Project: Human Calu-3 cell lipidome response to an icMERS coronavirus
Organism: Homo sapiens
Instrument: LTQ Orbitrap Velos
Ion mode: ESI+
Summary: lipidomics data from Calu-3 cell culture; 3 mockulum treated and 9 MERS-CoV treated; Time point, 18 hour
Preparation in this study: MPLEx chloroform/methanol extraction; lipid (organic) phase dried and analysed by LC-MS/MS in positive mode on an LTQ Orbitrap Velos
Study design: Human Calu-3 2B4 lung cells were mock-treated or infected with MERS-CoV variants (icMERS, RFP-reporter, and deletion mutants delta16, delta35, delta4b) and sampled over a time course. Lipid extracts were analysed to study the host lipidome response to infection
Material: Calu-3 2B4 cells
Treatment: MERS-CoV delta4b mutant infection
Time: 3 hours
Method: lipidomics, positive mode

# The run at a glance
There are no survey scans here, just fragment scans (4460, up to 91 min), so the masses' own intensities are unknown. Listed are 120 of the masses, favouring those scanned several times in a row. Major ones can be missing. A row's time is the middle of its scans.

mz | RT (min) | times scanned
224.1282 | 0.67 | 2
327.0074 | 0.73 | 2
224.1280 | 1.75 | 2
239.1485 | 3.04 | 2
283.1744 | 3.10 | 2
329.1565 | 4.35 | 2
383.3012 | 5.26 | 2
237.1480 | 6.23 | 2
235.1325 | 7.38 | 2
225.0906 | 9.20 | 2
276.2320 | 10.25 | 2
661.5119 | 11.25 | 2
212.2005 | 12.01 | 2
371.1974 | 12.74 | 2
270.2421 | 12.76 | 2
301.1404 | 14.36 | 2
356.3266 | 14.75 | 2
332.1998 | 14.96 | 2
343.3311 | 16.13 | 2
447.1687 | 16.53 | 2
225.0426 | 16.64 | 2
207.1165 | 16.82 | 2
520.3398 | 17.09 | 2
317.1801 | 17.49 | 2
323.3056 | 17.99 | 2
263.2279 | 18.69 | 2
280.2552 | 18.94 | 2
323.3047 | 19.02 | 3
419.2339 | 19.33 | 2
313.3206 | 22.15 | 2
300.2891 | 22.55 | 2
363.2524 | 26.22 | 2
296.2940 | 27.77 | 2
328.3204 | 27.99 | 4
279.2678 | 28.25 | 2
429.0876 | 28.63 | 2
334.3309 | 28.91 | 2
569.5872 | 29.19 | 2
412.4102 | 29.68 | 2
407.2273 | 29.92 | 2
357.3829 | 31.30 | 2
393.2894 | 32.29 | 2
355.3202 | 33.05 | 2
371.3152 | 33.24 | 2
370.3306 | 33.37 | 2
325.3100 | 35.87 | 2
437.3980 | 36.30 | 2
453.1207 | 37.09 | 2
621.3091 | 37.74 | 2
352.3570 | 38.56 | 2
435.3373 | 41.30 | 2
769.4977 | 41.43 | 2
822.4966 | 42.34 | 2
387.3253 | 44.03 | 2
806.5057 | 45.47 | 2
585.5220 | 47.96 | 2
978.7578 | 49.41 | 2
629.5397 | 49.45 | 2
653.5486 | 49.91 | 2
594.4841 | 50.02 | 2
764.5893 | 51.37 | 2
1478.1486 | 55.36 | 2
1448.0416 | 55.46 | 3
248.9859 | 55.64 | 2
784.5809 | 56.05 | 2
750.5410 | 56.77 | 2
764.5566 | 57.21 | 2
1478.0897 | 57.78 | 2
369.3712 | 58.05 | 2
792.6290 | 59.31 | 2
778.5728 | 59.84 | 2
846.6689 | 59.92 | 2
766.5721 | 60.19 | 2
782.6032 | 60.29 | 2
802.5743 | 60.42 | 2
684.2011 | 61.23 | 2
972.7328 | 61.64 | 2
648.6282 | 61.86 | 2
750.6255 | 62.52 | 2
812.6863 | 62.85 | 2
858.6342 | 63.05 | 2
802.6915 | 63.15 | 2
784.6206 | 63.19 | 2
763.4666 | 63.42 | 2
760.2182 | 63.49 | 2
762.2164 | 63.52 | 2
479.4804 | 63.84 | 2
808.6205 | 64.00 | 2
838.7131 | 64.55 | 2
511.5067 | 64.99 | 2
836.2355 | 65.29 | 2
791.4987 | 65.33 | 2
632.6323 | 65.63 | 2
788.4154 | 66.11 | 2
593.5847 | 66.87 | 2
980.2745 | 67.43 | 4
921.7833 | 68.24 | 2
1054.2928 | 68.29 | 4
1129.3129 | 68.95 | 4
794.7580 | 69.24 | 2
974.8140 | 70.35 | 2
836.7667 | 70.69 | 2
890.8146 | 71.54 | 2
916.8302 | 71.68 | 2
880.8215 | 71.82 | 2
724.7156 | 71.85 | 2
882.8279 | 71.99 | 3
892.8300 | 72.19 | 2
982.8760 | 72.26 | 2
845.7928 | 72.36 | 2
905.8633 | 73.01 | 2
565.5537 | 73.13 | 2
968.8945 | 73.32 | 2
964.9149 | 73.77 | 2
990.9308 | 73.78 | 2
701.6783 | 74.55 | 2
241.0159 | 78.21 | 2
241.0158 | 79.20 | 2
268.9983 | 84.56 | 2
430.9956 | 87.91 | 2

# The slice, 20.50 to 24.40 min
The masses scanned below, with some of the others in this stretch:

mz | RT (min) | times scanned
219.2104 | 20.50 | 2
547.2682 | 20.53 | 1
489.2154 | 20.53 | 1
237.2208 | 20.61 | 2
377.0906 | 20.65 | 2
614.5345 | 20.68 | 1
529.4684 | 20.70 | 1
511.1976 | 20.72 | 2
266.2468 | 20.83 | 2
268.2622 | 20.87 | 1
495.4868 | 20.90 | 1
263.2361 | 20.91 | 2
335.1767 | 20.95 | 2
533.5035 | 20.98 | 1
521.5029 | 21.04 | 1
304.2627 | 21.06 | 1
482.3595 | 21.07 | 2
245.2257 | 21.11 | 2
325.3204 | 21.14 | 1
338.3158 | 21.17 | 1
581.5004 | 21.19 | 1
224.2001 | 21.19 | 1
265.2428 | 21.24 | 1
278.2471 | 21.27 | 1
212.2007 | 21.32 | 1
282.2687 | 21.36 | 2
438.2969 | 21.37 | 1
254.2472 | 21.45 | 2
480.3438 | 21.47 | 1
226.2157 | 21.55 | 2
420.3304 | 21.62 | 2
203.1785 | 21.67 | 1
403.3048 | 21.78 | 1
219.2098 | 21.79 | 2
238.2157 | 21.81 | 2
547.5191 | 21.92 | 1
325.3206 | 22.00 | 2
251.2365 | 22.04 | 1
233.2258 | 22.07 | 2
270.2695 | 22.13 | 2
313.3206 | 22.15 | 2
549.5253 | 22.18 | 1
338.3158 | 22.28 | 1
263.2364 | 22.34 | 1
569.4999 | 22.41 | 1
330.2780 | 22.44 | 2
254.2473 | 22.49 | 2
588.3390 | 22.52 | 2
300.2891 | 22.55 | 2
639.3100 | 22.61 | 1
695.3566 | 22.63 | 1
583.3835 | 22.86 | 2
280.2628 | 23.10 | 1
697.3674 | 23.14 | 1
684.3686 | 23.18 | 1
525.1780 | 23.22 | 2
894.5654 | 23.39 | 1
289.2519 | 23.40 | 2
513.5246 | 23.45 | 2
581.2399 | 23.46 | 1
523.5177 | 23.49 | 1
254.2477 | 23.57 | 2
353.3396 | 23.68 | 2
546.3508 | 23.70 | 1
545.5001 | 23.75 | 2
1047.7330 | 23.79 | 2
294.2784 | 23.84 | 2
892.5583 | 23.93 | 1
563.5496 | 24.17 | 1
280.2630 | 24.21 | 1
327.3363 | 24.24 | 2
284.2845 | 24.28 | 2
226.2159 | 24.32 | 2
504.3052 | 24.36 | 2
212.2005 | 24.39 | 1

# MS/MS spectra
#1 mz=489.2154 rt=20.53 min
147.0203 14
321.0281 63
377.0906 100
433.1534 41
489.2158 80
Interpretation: Ranked ion formulas (unconfirmed): C23H39O7P2+ 0.36. Neutral losses: C4H8 to 433.1534.

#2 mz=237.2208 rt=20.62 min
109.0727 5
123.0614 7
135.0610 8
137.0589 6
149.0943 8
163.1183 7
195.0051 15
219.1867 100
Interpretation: Composition C16H29O+; not identified further. A better scan would help confirm this. Some main peaks are unassigned, so the spectrum may be mixed.

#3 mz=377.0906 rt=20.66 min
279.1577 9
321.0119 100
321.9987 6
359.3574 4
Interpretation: Reads as calcium adduct ion (CaC17H21O7+). A better scan would help confirm this. Estimated probability 0.77.

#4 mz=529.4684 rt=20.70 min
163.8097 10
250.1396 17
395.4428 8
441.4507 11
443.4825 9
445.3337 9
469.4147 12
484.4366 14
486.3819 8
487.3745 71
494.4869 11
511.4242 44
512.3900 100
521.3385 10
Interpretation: Tentative composition C32H62N2NaO2+. This ion alone may not settle the call. Some main peaks are unassigned, so the spectrum may be mixed.

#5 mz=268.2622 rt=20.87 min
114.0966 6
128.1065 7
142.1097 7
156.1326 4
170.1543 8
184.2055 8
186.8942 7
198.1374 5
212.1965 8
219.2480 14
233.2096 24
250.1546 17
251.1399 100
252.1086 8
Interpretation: Tentative composition C17H34NO+. A better scan would help confirm this.

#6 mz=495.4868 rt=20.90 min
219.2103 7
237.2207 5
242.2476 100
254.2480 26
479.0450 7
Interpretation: Tentative composition C31H63N2O2+. Estimated probability 0.80.
Peaks:
- m/z 254.2480 C16H32NO+
- m/z 242.2476 C15H32NO+
- m/z 237.2207 C16H29O+
- m/z 219.2103 C16H27+
Chance of each structure for C31H62N2O2 [M+H]+:
- 24% N-[(pentadecanoylamino)methyl]pentadecanamide, CCCCCCCCCCCCCCC(=O)NCNC(=O)CCCCCCCCCCCCCC
- 76% something else

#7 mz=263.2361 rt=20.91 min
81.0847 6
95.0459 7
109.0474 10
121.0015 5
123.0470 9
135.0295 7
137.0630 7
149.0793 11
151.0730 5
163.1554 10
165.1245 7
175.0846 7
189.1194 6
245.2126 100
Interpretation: Composition C18H31O+; not identified further. A better scan would help confirm this. Some main peaks are unassigned, so the spectrum may be mixed.

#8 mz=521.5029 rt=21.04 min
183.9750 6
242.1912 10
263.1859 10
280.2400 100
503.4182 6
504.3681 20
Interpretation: Ranked ion formulas (unconfirmed): C33H65N2O2+ 0.31.

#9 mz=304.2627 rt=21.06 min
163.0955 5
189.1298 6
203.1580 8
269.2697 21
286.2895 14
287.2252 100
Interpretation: Tentative composition C20H34NO+.

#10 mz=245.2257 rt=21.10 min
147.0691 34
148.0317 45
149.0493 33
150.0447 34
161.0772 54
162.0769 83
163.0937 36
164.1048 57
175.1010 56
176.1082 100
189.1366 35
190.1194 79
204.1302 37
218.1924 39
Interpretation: No confident match or formula.

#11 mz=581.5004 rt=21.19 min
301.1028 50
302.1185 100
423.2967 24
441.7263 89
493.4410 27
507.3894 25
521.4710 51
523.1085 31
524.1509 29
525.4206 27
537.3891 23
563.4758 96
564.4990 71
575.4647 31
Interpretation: Tentative composition C36H66N2NaO2+. This ion alone may not settle the call.

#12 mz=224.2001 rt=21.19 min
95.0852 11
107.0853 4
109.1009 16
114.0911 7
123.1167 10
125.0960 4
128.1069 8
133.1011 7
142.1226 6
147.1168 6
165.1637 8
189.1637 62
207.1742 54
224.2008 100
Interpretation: Tentatively the lipid FA 14:2 amide (C14H25NO, [M+H]+). Estimated probability 0.75.
Peaks:
- m/z 224.2008 precursor
- m/z 207.1742 C14H23O+ loss of NH3
- m/z 189.1637 C14H21+ loss of H2O + NH3
- m/z 165.1637 C12H21+ loss of C2H5NO
- m/z 147.1168 C11H15+
- m/z 142.1226 C8H16NO+ loss of C6H10
- m/z 128.1069 C7H14NO+ loss of C7H12
- m/z 125.0960 C8H13O+ loss of C6H13N
- m/z 123.1167 C9H15+
- m/z 114.0911 C6H12NO+
- m/z 109.1009 C8H13+
- m/z 107.0853 C8H11+
- m/z 95.0852 C7H11+

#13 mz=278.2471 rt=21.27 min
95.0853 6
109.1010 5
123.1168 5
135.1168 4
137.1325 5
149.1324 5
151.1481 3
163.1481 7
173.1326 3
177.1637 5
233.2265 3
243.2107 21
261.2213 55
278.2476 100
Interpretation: Composition C18H32NO+; not identified further. Estimated probability 0.98.
Peaks:
- m/z 278.2476 precursor
- m/z 261.2213 C18H29O+ loss of NH3
- m/z 243.2107 C18H27+ loss of H2O + NH3
- m/z 233.2265 C17H29+ loss of CH3NO
- m/z 177.1637 C13H21+
- m/z 163.1481 C12H19+
- m/z 151.1481 C11H19+
- m/z 149.1324 C11H17+
- m/z 137.1325 C10H17+
- m/z 135.1168 C10H15+
- m/z 123.1168 C9H15+
- m/z 109.1010 C8H13+
- m/z 95.0853 C7H11+

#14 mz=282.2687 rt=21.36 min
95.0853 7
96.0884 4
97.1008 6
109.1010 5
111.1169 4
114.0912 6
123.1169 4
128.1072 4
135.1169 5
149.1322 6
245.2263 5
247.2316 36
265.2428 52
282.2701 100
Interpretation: Neutral losses: NH3 to 265.2428, H2O + NH3 to 247.2316.

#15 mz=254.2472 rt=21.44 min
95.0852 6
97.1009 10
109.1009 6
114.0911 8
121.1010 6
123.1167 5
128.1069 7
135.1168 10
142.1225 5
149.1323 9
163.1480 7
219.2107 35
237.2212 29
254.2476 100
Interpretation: C16H32NO+; most likely C16H31NO as [M+H]+. No structure assigned. Estimated probability 0.91. Class: Fatty Acyls.
Peaks:
- m/z 254.2476 precursor
- m/z 237.2212 C16H29O+ loss of NH3
- m/z 219.2107 C16H27+ loss of H2O + NH3
- m/z 142.1225 C8H16NO+
- m/z 135.1168 C10H15+
- m/z 128.1069 C7H14NO+
- m/z 123.1167 C9H15+
- m/z 121.1010 C9H13+
- m/z 114.0911 C6H12NO+
- m/z 109.1009 C8H13+
- m/z 97.1009 C7H13+
- m/z 95.0852 C7H11+

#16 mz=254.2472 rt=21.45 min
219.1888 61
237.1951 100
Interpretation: Composition C16H32NO+; not identified further. A better scan would help confirm this. Some main peaks are unassigned, so the spectrum may be mixed.

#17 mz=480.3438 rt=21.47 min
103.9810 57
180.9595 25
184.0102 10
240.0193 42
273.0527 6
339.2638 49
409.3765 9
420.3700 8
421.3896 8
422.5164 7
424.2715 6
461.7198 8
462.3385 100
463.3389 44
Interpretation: Composition C24H51NO6P+; not identified further. A better scan would help confirm this.

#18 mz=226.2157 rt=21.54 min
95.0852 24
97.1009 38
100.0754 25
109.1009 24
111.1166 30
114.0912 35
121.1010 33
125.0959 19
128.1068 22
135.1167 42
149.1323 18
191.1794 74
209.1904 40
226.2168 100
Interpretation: Composition C14H28NO+; not identified further. Estimated probability 0.92.
Peaks:
- m/z 226.2168 precursor
- m/z 209.1904 C14H25O+ loss of NH3
- m/z 191.1794 C14H23+ loss of H2O + NH3
- m/z 149.1323 C11H17+
- m/z 128.1068 C7H14NO+ loss of C7H14
- m/z 125.0959 C8H13O+
- m/z 121.1010 C9H13+
- m/z 114.0912 C6H12NO+
- m/z 111.1166 C8H15+
- m/z 109.1009 C8H13+
- m/z 100.0754 C5H10NO+
- m/z 97.1009 C7H13+
- m/z 95.0852 C7H11+

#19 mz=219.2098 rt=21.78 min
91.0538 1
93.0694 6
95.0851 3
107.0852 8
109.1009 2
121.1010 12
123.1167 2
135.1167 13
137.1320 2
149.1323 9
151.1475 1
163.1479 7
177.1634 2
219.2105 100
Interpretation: Composition C16H27+; not identified further. Estimated probability 1.00.
Peaks:
- m/z 219.2105 precursor
- m/z 177.1634 C13H21+ loss of C3H6
- m/z 163.1479 C12H19+ loss of C4H8
- m/z 151.1475 C11H19+ loss of C5H8
- m/z 149.1323 C11H17+ loss of C5H10
- m/z 137.1320 C10H17+ loss of C6H10
- m/z 135.1167 C10H15+ loss of C6H12
- m/z 123.1167 C9H15+ loss of C7H12
- m/z 121.1010 C9H13+ loss of C7H14
- m/z 109.1009 C8H13+
- m/z 107.0852 C8H11+
- m/z 95.0851 C7H11+
- m/z 93.0694 C7H9+
- m/z 91.0538 C7H7+

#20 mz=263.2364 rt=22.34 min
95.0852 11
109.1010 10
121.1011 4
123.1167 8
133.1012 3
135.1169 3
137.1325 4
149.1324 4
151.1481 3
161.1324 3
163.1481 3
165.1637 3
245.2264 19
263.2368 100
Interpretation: Composition C18H31O+; not identified further. Estimated probability 1.00. Class: Fatty Acyls.
Peaks:
- m/z 263.2368 precursor
- m/z 245.2264 C18H29+ loss of H2O
- m/z 165.1637 C12H21+ loss of C6H10O
- m/z 163.1481 C12H19+
- m/z 161.1324 C12H17+
- m/z 151.1481 C11H19+
- m/z 149.1324 C11H17+
- m/z 137.1325 C10H17+
- m/z 135.1169 C10H15+
- m/z 133.1012 C10H13+
- m/z 123.1167 C9H15+
- m/z 121.1011 C9H13+
- m/z 109.1010 C8H13+
- m/z 95.0852 C7H11+

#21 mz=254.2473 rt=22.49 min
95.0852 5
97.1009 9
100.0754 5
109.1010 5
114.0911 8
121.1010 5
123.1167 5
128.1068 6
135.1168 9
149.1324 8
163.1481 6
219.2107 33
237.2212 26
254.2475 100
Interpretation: C16H32NO+; most likely C16H31NO as [M+H]+. No structure assigned. Estimated probability 0.91.
Peaks:
- m/z 254.2475 precursor
- m/z 237.2212 C16H29O+ loss of NH3
- m/z 219.2107 C16H27+ loss of H2O + NH3
- m/z 135.1168 C10H15+
- m/z 128.1068 C7H14NO+
- m/z 123.1167 C9H15+
- m/z 121.1010 C9H13+
- m/z 114.0911 C6H12NO+
- m/z 109.1010 C8H13+
- m/z 100.0754 C5H10NO+
- m/z 97.1009 C7H13+
- m/z 95.0852 C7H11+

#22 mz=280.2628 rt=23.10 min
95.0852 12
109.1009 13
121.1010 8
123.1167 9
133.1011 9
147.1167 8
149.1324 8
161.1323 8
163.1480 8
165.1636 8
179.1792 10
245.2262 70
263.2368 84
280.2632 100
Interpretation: Composition C18H34NO+; not identified further. Estimated probability 1.00.
Peaks:
- m/z 280.2632 precursor
- m/z 263.2368 C18H31O+ loss of NH3
- m/z 245.2262 C18H29+ loss of H2O + NH3
- m/z 179.1792 C13H23+
- m/z 165.1636 C12H21+
- m/z 163.1480 C12H19+
- m/z 149.1324 C11H17+
- m/z 147.1167 C11H15+
- m/z 133.1011 C10H13+
- m/z 123.1167 C9H15+
- m/z 121.1010 C9H13+
- m/z 109.1009 C8H13+
- m/z 95.0852 C7H11+

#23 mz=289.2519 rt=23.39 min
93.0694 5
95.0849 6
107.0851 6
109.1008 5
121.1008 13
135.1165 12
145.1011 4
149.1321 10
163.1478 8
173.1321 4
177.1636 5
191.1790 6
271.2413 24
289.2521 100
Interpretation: C20H33O+; most likely C20H32O as [M+H]+. No structure assigned. Estimated probability 0.80.
Peaks:
- m/z 289.2521 precursor
- m/z 271.2413 C20H31+ loss of H2O
- m/z 191.1790 C14H23+ loss of C6H10O
- m/z 177.1636 C13H21+
- m/z 173.1321 C13H17+
- m/z 163.1478 C12H19+
- m/z 149.1321 C11H17+
- m/z 145.1011 C11H13+
- m/z 135.1165 C10H15+
- m/z 121.1008 C9H13+
- m/z 109.1008 C8H13+
- m/z 107.0851 C8H11+
- m/z 95.0849 C7H11+
- m/z 93.0694 C7H9+

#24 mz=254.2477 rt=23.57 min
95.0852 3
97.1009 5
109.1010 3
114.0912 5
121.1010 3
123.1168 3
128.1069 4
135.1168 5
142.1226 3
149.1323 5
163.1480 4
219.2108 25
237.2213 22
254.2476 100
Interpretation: C16H32NO+; most likely C16H31NO as [M+H]+. No structure assigned. Estimated probability 0.91. Class: Fatty Acyls.
Peaks:
- m/z 254.2476 precursor
- m/z 237.2213 C16H29O+ loss of NH3
- m/z 219.2108 C16H27+ loss of H2O + NH3
- m/z 142.1226 C8H16NO+
- m/z 135.1168 C10H15+
- m/z 128.1069 C7H14NO+
- m/z 123.1168 C9H15+
- m/z 121.1010 C9H13+
- m/z 114.0912 C6H12NO+
- m/z 109.1010 C8H13+
- m/z 97.1009 C7H13+
- m/z 95.0852 C7H11+

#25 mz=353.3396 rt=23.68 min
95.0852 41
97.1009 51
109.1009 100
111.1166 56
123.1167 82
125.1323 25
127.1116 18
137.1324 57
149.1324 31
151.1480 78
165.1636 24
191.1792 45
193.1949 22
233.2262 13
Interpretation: C23H45O2+; most likely C23H44O2 as [M+H]+. No structure assigned. Estimated probability 0.93.
Peaks:
- m/z 193.1949 C14H25+
- m/z 191.1792 C14H23+
- m/z 165.1636 C12H21+
- m/z 151.1480 C11H19+
- m/z 149.1324 C11H17+
- m/z 137.1324 C10H17+
- m/z 127.1116 C8H15O+
- m/z 125.1323 C9H17+
- m/z 123.1167 C9H15+
- m/z 111.1166 C8H15+
- m/z 109.1009 C8H13+
- m/z 97.1009 C7H13+
- m/z 95.0852 C7H11+

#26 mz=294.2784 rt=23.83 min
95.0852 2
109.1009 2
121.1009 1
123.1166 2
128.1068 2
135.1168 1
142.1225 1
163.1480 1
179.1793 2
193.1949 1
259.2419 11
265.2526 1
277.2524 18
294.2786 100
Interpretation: Composition C19H36NO+; not identified further. Estimated probability 0.95.
Peaks:
- m/z 294.2786 precursor
- m/z 277.2524 C19H33O+ loss of NH3
- m/z 265.2526 C18H33O+ loss of CH3N
- m/z 259.2419 C19H31+ loss of H2O + NH3
- m/z 193.1949 C14H25+
- m/z 179.1793 C13H23+
- m/z 163.1480 C12H19+
- m/z 142.1225 C8H16NO+
- m/z 135.1168 C10H15+
- m/z 128.1068 C7H14NO+
- m/z 123.1166 C9H15+
- m/z 121.1009 C9H13+
- m/z 109.1009 C8H13+
- m/z 95.0852 C7H11+

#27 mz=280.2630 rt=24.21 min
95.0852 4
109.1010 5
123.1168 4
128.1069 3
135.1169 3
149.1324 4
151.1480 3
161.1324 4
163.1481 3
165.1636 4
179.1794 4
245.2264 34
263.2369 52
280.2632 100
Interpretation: Composition C18H34NO+; not identified further. Estimated probability 1.00.
Peaks:
- m/z 280.2632 precursor
- m/z 263.2369 C18H31O+ loss of NH3
- m/z 245.2264 C18H29+ loss of H2O + NH3
- m/z 179.1794 C13H23+
- m/z 165.1636 C12H21+
- m/z 163.1481 C12H19+
- m/z 151.1480 C11H19+
- m/z 149.1324 C11H17+
- m/z 135.1169 C10H15+
- m/z 128.1069 C7H14NO+
- m/z 123.1168 C9H15+
- m/z 109.1010 C8H13+
- m/z 95.0852 C7H11+

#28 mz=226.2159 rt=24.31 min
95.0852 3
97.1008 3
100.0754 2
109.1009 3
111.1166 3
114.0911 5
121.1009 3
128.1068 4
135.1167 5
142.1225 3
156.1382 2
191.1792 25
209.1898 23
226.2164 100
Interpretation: Composition C14H28NO+; not identified further. Estimated probability 0.92.
Peaks:
- m/z 226.2164 precursor
- m/z 209.1898 C14H25O+ loss of NH3
- m/z 191.1792 C14H23+ loss of H2O + NH3
- m/z 156.1382 C9H18NO+ loss of C5H10
- m/z 142.1225 C8H16NO+ loss of C6H12
- m/z 128.1068 C7H14NO+ loss of C7H14
- m/z 121.1009 C9H13+
- m/z 114.0911 C6H12NO+
- m/z 111.1166 C8H15+
- m/z 109.1009 C8H13+
- m/z 100.0754 C5H10NO+
- m/z 97.1008 C7H13+
- m/z 95.0852 C7H11+

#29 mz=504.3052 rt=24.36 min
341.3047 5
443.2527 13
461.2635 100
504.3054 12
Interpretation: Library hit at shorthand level: LPE 18:0 | C23H48NO7P | [M+Na]+.
Peaks:
- m/z 504.3054 precursor
- m/z 461.2635 C21H43NaO7P+ loss of C2H5N
- m/z 443.2527 C21H41NaO6P+ loss of C2H7NO
- m/z 341.3047 C21H41O3+

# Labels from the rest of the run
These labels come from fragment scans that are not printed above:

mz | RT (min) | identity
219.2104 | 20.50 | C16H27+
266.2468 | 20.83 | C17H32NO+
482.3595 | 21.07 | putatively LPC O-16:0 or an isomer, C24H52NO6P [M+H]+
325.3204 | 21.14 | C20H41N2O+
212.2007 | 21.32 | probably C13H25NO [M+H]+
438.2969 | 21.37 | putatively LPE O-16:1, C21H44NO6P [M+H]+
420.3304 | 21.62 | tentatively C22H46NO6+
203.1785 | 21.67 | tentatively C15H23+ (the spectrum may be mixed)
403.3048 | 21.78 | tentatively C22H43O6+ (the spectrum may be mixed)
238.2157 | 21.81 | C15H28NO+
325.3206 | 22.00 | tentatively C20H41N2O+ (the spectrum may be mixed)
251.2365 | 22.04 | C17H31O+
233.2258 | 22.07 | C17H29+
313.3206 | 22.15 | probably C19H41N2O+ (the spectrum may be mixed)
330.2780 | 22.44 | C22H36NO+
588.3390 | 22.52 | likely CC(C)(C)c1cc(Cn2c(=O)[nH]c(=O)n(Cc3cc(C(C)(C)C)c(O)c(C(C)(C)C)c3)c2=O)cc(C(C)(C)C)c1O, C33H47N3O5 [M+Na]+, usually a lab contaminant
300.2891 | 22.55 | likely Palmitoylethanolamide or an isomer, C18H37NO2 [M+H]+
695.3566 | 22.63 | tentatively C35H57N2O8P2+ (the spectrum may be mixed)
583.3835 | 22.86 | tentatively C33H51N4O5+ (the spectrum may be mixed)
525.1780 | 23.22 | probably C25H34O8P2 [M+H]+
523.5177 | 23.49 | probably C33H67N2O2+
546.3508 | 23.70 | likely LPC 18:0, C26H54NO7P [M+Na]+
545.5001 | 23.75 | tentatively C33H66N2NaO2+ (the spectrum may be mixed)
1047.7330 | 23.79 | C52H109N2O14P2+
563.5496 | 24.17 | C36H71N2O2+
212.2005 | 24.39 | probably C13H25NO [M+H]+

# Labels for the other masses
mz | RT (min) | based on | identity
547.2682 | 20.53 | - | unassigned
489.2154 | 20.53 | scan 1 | unassigned
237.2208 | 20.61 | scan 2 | probably C16H29O+ (the spectrum may be mixed)
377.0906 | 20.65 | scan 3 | probably a calcium adduct ion
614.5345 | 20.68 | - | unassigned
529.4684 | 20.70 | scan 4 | tentatively C32H62N2NaO2+ (the spectrum may be mixed)
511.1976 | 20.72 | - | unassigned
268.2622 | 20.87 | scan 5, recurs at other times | tentatively C17H34NO+ (perhaps background, or a peak's tail)
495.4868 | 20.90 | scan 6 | tentatively C31H63N2O2+
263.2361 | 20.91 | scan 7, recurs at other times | probably C18H31O+ (the spectrum may be mixed) (perhaps background, or a peak's tail)
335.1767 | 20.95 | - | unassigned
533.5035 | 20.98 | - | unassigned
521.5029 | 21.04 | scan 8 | unassigned
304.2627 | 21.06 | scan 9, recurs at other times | tentatively C20H34NO+ (perhaps background, or a peak's tail)
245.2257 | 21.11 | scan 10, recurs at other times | unassigned (perhaps background, or a peak's tail)
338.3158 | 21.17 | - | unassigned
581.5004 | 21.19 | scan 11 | tentatively C36H66N2NaO2+
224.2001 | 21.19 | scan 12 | tentatively FA 14:2 amide, C14H25NO [M+H]+
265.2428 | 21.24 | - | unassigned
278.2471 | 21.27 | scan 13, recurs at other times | C18H32NO+ (perhaps background, or a peak's tail)
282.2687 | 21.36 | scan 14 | unassigned
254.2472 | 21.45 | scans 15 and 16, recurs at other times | probably C16H31NO [M+H]+ (perhaps background, or a peak's tail)
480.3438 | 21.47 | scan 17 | probably C24H51NO6P+
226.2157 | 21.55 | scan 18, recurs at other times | C14H28NO+ (perhaps background, or a peak's tail)
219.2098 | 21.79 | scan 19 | C16H27+
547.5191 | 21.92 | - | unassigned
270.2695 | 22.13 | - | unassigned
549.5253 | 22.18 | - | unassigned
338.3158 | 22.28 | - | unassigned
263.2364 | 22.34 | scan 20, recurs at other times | C18H31O+ (perhaps background, or a peak's tail)
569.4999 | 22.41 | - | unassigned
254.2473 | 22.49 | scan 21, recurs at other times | probably C16H31NO [M+H]+ (perhaps background, or a peak's tail)
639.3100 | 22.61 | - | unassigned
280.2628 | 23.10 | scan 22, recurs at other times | C18H34NO+ (perhaps background, or a peak's tail)
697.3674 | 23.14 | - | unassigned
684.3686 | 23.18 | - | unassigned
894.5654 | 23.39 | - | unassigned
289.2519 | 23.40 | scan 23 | probably C20H32O [M+H]+
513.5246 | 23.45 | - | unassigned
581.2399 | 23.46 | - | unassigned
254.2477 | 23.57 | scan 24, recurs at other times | probably C16H31NO [M+H]+ (perhaps background, or a peak's tail)
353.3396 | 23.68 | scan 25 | probably C23H44O2 [M+H]+
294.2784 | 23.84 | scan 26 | C19H36NO+
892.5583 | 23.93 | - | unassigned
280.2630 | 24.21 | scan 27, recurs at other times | C18H34NO+ (perhaps background, or a peak's tail)
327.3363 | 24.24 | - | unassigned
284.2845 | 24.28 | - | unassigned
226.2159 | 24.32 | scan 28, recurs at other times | C14H28NO+ (perhaps background, or a peak's tail)
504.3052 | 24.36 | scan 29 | putatively LPE 18:0, C23H48NO7P [M+Na]+